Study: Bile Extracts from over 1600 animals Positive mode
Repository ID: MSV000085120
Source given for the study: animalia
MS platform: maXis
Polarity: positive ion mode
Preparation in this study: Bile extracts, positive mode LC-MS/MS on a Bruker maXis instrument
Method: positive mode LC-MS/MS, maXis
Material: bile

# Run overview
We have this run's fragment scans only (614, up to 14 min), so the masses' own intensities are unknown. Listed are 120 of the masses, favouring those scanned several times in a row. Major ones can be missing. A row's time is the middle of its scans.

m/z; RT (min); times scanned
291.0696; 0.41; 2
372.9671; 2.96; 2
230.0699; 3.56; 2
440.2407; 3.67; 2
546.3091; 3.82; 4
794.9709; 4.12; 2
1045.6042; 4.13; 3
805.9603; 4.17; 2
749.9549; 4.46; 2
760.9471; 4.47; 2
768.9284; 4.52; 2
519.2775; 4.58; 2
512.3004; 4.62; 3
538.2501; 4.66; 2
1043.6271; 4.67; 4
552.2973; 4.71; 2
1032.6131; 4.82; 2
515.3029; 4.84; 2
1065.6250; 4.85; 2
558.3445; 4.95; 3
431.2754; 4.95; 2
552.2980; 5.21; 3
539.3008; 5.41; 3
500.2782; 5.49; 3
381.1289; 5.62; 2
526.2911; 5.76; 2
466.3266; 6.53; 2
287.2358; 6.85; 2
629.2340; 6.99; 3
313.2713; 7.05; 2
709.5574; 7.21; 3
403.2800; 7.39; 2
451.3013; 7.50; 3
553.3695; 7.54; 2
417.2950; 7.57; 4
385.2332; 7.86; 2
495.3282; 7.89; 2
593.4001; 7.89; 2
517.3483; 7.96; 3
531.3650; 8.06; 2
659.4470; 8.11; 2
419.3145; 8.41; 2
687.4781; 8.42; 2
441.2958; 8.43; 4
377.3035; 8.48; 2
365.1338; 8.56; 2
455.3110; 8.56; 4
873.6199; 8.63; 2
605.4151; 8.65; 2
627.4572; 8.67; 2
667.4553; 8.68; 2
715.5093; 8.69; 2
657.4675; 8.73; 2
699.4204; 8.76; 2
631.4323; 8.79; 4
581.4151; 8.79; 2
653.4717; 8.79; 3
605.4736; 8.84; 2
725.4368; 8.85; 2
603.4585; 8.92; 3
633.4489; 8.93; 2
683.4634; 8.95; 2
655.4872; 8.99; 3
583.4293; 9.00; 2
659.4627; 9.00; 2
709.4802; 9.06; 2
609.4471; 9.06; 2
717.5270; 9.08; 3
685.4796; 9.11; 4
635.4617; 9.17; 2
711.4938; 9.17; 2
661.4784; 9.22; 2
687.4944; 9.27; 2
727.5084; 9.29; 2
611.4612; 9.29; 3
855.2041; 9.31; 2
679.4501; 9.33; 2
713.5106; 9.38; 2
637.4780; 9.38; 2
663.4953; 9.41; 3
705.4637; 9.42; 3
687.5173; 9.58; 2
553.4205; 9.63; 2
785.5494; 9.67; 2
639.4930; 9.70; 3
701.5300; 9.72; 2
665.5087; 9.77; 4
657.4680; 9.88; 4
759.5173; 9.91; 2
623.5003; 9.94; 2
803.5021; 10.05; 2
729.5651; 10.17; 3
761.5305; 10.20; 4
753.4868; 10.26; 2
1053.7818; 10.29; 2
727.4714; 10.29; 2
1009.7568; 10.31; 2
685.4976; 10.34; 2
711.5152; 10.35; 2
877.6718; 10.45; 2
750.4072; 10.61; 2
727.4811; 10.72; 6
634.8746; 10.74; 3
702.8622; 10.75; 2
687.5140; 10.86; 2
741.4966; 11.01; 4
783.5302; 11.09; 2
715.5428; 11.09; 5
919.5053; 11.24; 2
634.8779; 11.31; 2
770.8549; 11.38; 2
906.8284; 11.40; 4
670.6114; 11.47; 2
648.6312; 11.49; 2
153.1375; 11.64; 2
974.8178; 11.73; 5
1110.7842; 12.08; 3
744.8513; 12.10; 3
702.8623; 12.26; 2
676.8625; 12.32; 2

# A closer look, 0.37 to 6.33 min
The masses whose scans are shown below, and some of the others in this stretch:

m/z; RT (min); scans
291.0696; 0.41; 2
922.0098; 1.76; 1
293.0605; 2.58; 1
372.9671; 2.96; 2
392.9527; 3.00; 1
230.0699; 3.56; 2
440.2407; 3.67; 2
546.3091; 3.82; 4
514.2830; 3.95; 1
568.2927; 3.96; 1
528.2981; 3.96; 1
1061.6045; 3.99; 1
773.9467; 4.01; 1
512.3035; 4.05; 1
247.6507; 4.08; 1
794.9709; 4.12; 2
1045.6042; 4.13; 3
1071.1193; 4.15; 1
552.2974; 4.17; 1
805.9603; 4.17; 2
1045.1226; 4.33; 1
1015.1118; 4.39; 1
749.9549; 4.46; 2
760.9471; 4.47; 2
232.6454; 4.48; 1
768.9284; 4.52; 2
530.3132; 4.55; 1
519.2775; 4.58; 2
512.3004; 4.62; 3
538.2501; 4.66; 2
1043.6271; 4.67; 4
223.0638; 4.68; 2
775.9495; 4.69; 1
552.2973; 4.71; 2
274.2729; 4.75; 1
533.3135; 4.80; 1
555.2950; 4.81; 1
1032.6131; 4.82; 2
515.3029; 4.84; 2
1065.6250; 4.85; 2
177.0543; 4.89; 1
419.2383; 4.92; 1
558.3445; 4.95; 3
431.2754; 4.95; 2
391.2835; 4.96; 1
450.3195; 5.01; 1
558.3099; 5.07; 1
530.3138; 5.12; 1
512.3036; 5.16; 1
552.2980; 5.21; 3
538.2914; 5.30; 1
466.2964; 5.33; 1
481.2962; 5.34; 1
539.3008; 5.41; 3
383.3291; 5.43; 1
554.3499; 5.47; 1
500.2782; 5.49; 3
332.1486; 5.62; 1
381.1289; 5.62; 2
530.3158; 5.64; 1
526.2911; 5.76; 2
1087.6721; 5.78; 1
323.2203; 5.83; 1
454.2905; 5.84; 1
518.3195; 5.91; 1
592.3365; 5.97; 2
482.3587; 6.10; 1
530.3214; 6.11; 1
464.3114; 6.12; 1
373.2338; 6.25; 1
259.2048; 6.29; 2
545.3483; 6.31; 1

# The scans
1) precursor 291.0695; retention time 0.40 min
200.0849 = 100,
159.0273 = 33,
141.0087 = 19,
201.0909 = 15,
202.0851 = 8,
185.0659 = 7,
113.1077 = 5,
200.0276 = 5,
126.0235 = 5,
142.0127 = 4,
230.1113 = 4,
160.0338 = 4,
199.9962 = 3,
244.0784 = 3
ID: Ion formula C10H12N4NaO5+; adduct and structure open. This scan alone may not settle the call. Much of the strong signal is not assigned to this ion.

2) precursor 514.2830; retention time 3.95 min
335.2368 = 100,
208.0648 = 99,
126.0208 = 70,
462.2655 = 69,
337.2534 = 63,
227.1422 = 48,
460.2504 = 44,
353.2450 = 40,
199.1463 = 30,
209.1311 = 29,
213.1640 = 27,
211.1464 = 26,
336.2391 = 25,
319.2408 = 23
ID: Best ion formula, uncertain: C26H44NO7S+. Estimated probability 0.88. Likely class: Steroids and steroid derivatives.
Peaks: 126.0208 C2H8NO3S+; 209.1311 C16H17+; 211.1464 C16H19+; 227.1422 C16H19O+; 319.2408 C24H31+; 335.2368 C24H31O+; 337.2534 C21H37OS+ (loss of C5H7NO6); 353.2450 C24H33O2+; 460.2504 C26H38NO4S+ (loss of 3 H2O)

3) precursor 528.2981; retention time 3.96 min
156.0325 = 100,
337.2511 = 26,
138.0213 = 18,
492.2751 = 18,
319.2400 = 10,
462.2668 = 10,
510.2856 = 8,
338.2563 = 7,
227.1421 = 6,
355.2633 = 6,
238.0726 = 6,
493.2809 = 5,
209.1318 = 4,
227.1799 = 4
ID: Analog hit: taurohyocholic acid | CC(CCC(=O)NCCS(=O)(=O)O)C1CCC2C3C(O)C(O)C4CC(O)CCC4(C)C3CCC12C | [M+H-H2O]+ | delta +30.0106 | +CH2O. Ion formula C27H46NO7S+. The formula is firmer than the structure.
Peaks: 156.0325 C3H10NO4S+; 209.1318 C16H17+; 227.1421 C16H19O+; 238.0726 C8H16NO5S+; 319.2400 C24H31+; 337.2511 C24H33O+; 355.2633 C24H35O2+; 462.2668 C26H40NO4S+; 492.2751 C27H42NO5S+ (loss of 2 H2O); 510.2856 C27H44NO6S+ (loss of H2O)

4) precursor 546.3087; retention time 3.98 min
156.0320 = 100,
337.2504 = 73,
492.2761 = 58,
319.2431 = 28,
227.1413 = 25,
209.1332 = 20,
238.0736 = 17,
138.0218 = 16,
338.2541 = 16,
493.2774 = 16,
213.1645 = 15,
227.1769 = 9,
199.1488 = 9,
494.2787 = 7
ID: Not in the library, but it fragments like Cys-CA (CC(CCC(=O)NC(CS)C(=O)O)C1CCC2C3C(O)CC4CC(O)CCC4(C)C3CC(O)C12C) offset by +34.0055 = +H2O2. Likely C27H47NO8S, observed as [M+H]+. Probably two hydroxyls across a double bond; the site is not known.
Peaks: 156.0320 C3H10NO4S+; 227.1413 C16H19O+; 238.0736 C8H16NO5S+; 319.2431 C21H35S+; 337.2504 C24H33O+; 492.2761 C27H42NO5S+ (loss of 3 H2O)

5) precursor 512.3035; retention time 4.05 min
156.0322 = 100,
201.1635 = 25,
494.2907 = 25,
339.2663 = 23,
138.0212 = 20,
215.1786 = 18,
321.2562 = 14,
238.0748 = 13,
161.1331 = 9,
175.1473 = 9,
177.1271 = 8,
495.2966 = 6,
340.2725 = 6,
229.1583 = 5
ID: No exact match. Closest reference: a known compound, CC(CCC(=O)NC(CCS(=O)(=O)O)C(=O)O)C1CCC2C3C(O)CC4CC(O)CCC4(C)C3CCC12C ([M+H-H2O]+ 540.2990), shifted by -27.9949 (-CO). Ion formula C27H46NO6S+.
Peaks: 138.0212 C3H8NO3S+; 156.0322 C3H10NO4S+; 175.1473 C13H19+; 177.1271 C12H17O+; 201.1635 C15H21+; 215.1786 C16H23+; 229.1583 C16H21O+; 321.2562 C24H33+; 339.2663 C24H35O+; 494.2907 C27H44NO5S+ (loss of H2O)

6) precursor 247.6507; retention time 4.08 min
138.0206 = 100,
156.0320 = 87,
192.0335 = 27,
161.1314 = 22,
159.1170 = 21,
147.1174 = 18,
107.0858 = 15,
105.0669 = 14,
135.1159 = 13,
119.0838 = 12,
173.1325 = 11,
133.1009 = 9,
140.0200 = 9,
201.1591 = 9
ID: Unassigned.

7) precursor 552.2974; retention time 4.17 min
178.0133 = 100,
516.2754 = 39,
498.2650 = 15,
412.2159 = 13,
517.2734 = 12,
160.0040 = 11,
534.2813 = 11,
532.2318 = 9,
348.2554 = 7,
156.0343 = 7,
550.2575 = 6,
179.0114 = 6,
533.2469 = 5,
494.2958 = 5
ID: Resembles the [M+Na]+ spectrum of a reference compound (CC(CCC(=O)NC(CCS(=O)(=O)O)C(=O)O)C1CCC2C3C(O)CC4CC(O)CCC4(C)C3CCC12C, m/z 580.2915); the precursor differs by -CO. Formula C27H47NO7S, [M+Na]+. Treat the relationship as a lead only.
Peaks: 160.0040 C3H7NNaO3S+; 534.2813 C27H45NNaO6S+ (loss of H2O)

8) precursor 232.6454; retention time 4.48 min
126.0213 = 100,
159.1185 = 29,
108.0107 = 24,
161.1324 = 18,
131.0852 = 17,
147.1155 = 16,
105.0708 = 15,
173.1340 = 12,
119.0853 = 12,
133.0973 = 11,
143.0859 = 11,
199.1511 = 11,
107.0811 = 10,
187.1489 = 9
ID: Unassigned.

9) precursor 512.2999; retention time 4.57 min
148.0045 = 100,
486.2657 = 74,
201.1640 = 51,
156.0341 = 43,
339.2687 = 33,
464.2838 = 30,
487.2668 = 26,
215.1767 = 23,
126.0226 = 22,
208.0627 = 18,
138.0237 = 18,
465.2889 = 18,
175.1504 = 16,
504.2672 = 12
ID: Best ion formula, uncertain: C27H46NO6S+. This scan alone may not settle the call.

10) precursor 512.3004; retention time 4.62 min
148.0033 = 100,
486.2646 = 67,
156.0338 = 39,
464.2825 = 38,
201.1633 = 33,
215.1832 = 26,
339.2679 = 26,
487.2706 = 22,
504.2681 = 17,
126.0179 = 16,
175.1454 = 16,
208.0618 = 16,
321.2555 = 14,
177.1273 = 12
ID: Fragments with one fitting formula: 126.0179 C5H4NO3+.

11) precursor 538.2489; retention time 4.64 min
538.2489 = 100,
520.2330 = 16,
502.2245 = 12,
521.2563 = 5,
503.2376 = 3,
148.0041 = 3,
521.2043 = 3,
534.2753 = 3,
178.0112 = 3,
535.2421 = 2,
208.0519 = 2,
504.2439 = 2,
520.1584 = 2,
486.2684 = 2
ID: Unassigned.

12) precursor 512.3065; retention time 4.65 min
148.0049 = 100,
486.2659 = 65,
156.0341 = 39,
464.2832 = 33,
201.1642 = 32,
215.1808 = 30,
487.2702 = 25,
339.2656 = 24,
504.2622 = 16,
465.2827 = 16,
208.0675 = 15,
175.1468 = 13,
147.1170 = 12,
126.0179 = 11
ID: Fragments with one fitting formula: 147.1170 C11H15+, 126.0179 C5H4NO3+.

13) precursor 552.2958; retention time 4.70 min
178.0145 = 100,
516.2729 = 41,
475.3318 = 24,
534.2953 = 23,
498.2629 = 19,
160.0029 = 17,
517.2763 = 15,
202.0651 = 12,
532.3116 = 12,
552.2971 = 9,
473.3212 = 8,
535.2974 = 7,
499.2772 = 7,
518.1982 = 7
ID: Best ion formula, uncertain: C27H47NNaO7S+. Estimated probability 0.77. Likely class: Steroids and steroid derivatives.
Peaks: 178.0145 C3H9NNaO4S+; 473.3212 C27H46NaO5+ (loss of HNO2S); 552.2971 C27H47NNaO7S+ precursor

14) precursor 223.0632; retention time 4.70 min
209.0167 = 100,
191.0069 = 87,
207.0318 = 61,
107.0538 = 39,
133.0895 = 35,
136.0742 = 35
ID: Reads as siloxane background ion. This scan alone may not settle the call. Estimated probability 0.93.

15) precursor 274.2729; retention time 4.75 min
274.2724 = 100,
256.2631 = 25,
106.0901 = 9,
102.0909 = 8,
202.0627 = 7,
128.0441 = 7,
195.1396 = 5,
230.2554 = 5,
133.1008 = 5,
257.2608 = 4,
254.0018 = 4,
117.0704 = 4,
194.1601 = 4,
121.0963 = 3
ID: Ion formula C16H36NO2+; adduct and structure open.

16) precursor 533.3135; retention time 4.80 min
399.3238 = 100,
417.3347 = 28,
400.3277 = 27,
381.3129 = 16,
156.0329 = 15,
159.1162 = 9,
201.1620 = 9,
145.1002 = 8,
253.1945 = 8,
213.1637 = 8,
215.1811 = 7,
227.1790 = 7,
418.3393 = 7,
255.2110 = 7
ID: Ion formula C27H49O8S+; adduct and structure open. Much of the strong signal is not assigned to this ion.

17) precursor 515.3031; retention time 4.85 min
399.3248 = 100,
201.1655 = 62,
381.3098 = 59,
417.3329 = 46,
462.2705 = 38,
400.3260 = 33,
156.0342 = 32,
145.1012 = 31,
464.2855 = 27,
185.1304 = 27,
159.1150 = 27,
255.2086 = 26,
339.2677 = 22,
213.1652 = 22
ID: Ion formula C27H47O7S+; adduct and structure open. This scan alone may not settle the call. Much of the strong signal is not assigned to this ion.

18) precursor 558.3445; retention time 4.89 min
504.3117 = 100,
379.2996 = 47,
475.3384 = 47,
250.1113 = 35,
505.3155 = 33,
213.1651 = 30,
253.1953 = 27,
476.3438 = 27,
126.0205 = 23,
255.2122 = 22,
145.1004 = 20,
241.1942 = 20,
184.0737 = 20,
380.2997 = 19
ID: [M+H]+ of C29H51NO7S; a weak lead is CC(CCCC(C)C1CCC2C3C(O)CC4CC(O)CCC4(C)C3CC(O)C12C)C(=O)NCCS(=O)(=O)O or something close to it. Estimated probability 0.51. Likely class: Steroids and steroid derivatives.
Peaks: 126.0205 C2H8NO3S+; 145.1004 C11H13+; 241.1942 C18H25+; 253.1953 C19H25+; 255.2122 C16H31S+; 380.2997 C19H42NO6+ (loss of C10H10OS); 475.3384 C29H47O5+; 504.3117 C29H46NO4S+ (loss of 3 H2O)
Possible structures for C29H51NO7S [M+H]+ (probability): CC(CCCC(C)C1CCC2C3C(O)CC4CC(O)CCC4(C)C3CC(O)C12C)C(=O)NCCS(=O)(=O)O: 0.39; other: 0.61

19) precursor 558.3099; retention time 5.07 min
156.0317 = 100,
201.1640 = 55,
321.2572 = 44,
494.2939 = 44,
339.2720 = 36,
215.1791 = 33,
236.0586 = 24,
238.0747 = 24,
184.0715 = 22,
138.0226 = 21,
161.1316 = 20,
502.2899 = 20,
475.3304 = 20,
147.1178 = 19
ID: Precursor loses CH2O2 + H2O to 494.2939. Fragments with one fitting formula: 161.1316 C12H17+.

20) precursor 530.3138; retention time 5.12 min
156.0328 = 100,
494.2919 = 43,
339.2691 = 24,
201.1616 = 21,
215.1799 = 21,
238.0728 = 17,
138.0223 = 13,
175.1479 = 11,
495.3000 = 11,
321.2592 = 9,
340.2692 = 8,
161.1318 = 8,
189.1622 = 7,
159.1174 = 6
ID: Ion C27H48NO7S+, likely [M+H]+ of C27H47NO7S; structure open. Estimated probability 0.99. Likely class: Steroids and steroid derivatives.
Peaks: 138.0223 C3H8NO3S+; 156.0328 C3H10NO4S+; 161.1318 C12H17+; 175.1479 C13H19+; 189.1622 C14H21+; 238.0728 C8H16NO5S+; 321.2592 C21H37S+; 339.2691 C21H39OS+ (loss of C6H9NO6); 494.2919 C27H44NO5S+ (loss of 2 H2O); 495.3000 C27H45NO5S+•
Possible structures for C27H47NO7S [M+H]+ (probability): CC(CCC(=O)NC(CO)CS(=O)(=O)O)C1CCC2C3CCC4CC(O)CCC4(C)C3CC(O)C12C: 0.13; CC(CCC(=O)NC(CO)CS(=O)(=O)O)C1CCC2C3C(O)CC4CC(O)CCC4(C)C3CCC12C (in silico): 0.10; CC(CCC(=O)NCC(O)CS(=O)(=O)O)C1CCC2C3C(O)CC4CC(O)CCC4(C)C3CCC12C (in silico): 0.04; other: 0.73

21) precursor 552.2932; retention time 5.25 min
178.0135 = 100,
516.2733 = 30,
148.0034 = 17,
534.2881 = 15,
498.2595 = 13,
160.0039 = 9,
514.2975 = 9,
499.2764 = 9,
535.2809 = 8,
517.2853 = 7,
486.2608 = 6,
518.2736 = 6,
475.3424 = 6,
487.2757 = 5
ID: Ion C27H47NNaO7S+, likely [M+Na]+ of C27H47NO7S; structure open. Estimated probability 0.92. Likely class: Steroids and steroid derivatives.
Peaks: 148.0034 C2H7NNaO3S+; 160.0039 C3H7NNaO3S+
Possible structures for C27H47NO7S [M+Na]+ (probability): CC(CCC(=O)NC(CO)CS(=O)(=O)O)C1CCC2C3CCC4CC(O)CCC4(C)C3CC(O)C12C: 0.20; CC(CCC(=O)NC(CO)CS(=O)(=O)O)C1CCC2C3C(O)CC4CC(O)CCC4(C)C3CCC12C (in silico): 0.11; other: 0.69

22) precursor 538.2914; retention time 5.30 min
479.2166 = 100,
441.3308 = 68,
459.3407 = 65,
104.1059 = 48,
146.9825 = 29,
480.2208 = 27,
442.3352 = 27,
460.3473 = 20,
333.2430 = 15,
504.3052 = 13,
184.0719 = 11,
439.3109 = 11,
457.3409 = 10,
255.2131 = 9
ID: Precursor loses H2S to 504.3052, C3H9N to 479.2166. Fragments with one fitting formula: 104.1059 C5H14NO+. Possible markers: 104.1059 (choline).

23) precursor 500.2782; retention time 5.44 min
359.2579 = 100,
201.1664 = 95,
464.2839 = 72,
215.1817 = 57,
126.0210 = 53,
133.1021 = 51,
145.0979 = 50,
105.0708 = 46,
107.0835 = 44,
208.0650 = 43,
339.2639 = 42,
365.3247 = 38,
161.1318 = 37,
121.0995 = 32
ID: Fragments with one fitting formula: 161.1318 C12H17+.

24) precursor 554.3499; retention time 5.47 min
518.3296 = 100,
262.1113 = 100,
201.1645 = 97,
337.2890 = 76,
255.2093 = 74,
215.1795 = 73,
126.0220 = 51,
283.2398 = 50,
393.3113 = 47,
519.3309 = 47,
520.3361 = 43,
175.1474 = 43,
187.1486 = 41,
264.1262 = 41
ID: Ion formula C30H52NO6S+; adduct and structure open. Estimated probability 0.96. Likely class: Steroids and steroid derivatives.
Peaks: 126.0220 C2H8NO3S+; 175.1474 C13H19+; 215.1795 C16H23+; 255.2093 C19H27+; 264.1262 C11H22NO4S+; 283.2398 C21H31+; 337.2890 C25H37+; 518.3296 C30H48NO4S+ (loss of 2 H2O)

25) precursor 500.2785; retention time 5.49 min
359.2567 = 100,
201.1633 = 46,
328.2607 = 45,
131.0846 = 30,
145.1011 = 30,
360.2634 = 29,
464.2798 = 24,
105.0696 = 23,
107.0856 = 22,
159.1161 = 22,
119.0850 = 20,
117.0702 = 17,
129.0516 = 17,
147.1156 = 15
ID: Likely the lipid LPE 20:5 (C25H42NO7P, [M+H]+). Estimated probability 0.86.
Peaks: 105.0696 C8H9+; 107.0856 C8H11+; 117.0702 C9H9+; 119.0850 C9H11+; 131.0846 C10H11+; 145.1011 C11H13+; 147.1156 C11H15+; 159.1161 C12H15+; 201.1633 C15H21+; 328.2607 C22H34NO+ (loss of C3H9O6P); 359.2567 C23H35O3+ (loss of C2H8NO4P); 360.2634 C19H39NO3P+ (loss of C6H4O4)

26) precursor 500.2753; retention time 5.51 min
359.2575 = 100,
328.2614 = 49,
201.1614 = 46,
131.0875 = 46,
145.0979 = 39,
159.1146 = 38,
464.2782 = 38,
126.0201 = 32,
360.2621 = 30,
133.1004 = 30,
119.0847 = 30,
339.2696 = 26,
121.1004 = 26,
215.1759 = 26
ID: Level 3: LPE 20:5 | C25H42NO7P | [M+H]+.
Peaks: 119.0847 C9H11+; 121.1004 C9H13+; 133.1004 C10H13+; 328.2614 C22H34NO+ (loss of C3H9O6P); 359.2575 C23H35O3+ (loss of C2H8NO4P)

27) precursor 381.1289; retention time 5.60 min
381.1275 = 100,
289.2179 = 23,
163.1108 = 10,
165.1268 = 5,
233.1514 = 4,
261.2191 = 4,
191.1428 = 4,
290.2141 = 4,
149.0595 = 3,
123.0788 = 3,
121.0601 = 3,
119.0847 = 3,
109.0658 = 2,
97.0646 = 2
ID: Best ion formula, uncertain: C20H22NaO6+.

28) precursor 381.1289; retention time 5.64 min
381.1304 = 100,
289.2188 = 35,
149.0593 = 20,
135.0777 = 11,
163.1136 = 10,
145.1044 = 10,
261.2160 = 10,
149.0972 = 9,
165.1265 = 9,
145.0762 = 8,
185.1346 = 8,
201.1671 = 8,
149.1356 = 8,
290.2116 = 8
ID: Best ion formula, uncertain: C20H22NaO6+.

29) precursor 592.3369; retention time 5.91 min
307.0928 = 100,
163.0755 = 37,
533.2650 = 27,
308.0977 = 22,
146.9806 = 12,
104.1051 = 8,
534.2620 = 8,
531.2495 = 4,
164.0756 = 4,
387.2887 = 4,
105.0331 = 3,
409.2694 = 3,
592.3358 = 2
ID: Likely the lipid LPC 22:5 (C30H52NO7P, [M+Na]+). This scan alone may not settle the call. Estimated probability 0.78.
Peaks: 146.9806 C2H5NaO4P+; 163.0755 C10H11O2+; 592.3358 C30H52NNaO7P+ precursor

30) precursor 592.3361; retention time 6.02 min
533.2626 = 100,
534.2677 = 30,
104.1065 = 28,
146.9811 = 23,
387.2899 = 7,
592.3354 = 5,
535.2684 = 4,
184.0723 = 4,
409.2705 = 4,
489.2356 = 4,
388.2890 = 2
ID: A weak lead: LPC 22:5, C30H52NO7P, [M+Na]+. Estimated probability 0.55.
Peaks: 104.1065 C5H14NO+; 146.9811 C2H5NaO4P+; 533.2626 C27H43NaO7P+ (loss of C3H9N); 592.3354 C30H52NNaO7P+ precursor

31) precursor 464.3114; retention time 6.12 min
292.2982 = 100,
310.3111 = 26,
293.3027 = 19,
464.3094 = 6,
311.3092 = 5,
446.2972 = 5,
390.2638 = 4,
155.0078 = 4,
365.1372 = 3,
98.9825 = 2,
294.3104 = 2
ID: LPE O-18:2, C23H46NO6P, [M+H]+ (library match). Compound class: ether lysophosphatidylethanolamine.
Peaks: 292.2982 C20H38N+ (loss of C3H9O6P); 464.3094 C23H47NO6P+ precursor

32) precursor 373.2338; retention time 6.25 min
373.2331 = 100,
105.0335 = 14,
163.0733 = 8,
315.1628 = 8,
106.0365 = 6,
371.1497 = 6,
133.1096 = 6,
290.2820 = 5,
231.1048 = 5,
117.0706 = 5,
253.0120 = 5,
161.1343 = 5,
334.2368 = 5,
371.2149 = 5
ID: Best ion formula, uncertain: C21H34NaO4+.

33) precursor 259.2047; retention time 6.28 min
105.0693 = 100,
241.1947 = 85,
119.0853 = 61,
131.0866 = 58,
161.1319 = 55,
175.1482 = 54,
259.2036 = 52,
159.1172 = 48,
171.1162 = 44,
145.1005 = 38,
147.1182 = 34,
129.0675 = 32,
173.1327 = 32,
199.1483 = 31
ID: Ion formula C18H27O+; adduct and structure open. Estimated probability 1.00. Likely class: Fatty Acyls.
Peaks: 105.0693 C8H9+ (loss of C10H18O); 119.0853 C9H11+ (loss of C9H16O); 145.1005 C11H13+ (loss of C7H14O); 159.1172 C12H15+ (loss of C6H12O); 161.1319 C12H17+ (loss of C6H10O); 171.1162 C13H15+ (loss of C5H12O); 173.1327 C13H17+ (loss of C5H10O); 175.1482 C13H19+ (loss of C5H8O); 199.1483 C15H19+ (loss of C3H8O); 241.1947 C18H25+ (loss of H2O); 259.2036 C18H27O+ precursor

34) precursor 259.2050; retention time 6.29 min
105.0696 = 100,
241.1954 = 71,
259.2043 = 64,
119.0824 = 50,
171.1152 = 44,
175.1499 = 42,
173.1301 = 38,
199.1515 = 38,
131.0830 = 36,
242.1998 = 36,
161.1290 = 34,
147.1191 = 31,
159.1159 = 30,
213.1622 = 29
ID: Ion formula C18H27O+; adduct and structure open.

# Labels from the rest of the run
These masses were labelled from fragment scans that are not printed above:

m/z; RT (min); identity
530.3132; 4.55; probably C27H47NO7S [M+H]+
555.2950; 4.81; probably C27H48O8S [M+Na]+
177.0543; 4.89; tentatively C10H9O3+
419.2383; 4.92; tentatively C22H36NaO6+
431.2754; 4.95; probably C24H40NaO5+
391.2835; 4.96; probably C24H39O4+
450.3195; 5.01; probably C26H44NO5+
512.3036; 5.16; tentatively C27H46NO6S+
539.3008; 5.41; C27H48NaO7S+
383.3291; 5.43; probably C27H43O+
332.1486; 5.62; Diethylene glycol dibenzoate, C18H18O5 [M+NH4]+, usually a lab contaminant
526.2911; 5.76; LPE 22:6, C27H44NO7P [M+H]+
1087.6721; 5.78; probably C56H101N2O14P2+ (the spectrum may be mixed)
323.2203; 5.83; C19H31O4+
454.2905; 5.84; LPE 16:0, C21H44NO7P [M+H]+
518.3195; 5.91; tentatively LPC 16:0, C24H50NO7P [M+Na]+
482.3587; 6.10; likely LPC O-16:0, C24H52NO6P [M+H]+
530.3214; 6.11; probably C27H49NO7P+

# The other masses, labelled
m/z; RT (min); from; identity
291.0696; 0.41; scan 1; probably C10H12N4NaO5+ (the spectrum may be mixed)
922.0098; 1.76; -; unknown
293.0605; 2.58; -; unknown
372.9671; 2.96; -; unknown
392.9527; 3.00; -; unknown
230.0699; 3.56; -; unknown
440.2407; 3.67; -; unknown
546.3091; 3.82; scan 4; probably C27H47NO8S [M+H]+
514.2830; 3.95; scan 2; tentatively C26H44NO7S+
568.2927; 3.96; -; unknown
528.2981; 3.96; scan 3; C27H46NO7S+
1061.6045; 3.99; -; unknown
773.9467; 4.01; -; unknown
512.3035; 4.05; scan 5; C27H46NO6S+
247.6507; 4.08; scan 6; unknown
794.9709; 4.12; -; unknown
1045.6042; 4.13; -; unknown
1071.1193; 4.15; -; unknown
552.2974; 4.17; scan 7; probably C27H47NO7S [M+Na]+
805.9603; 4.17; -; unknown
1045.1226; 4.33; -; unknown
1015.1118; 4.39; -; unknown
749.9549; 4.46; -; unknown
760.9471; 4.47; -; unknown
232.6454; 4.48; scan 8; unknown
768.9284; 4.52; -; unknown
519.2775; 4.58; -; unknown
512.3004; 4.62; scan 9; tentatively C27H46NO6S+
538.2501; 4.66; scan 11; unknown
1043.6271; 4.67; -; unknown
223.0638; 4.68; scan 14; probably a siloxane background ion
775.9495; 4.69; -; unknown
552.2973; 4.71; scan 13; tentatively C27H47NNaO7S+
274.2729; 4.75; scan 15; probably C16H36NO2+
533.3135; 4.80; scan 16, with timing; probably [M+H]+ of the molecule that gives 555.2950 (C27H48O8S)
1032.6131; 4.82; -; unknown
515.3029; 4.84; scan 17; probably C27H47O7S+ (the spectrum may be mixed)
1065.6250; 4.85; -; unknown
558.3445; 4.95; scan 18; tentatively CC(CCCC(C)C1CCC2C3C(O)CC4CC(O)CCC4(C)C3CC(O)C12C)C(=O)NCCS(=O)(=O)O or an isomer, C29H51NO7S [M+H]+
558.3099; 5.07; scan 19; unknown
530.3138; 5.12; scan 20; probably C27H47NO7S [M+H]+
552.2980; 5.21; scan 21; probably C27H47NO7S [M+Na]+
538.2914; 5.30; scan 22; unknown
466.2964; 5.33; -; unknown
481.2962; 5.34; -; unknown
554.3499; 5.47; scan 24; C30H52NO6S+
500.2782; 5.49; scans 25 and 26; likely LPE 20:5, C25H42NO7P [M+H]+
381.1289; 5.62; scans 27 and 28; tentatively C20H22NaO6+
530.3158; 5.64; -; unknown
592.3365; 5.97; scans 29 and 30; likely LPC 22:5, C30H52NO7P [M+Na]+
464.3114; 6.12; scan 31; putatively LPE O-18:2, C23H46NO6P [M+H]+
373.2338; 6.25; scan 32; tentatively C21H34NaO4+
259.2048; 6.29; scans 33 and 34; C18H27O+
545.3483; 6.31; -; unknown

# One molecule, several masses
- At 4.81 min, 2 masses probably come from one molecule, C27H48O8S: 555.2950 [M+Na]+ and 533.3135 [M+H]+.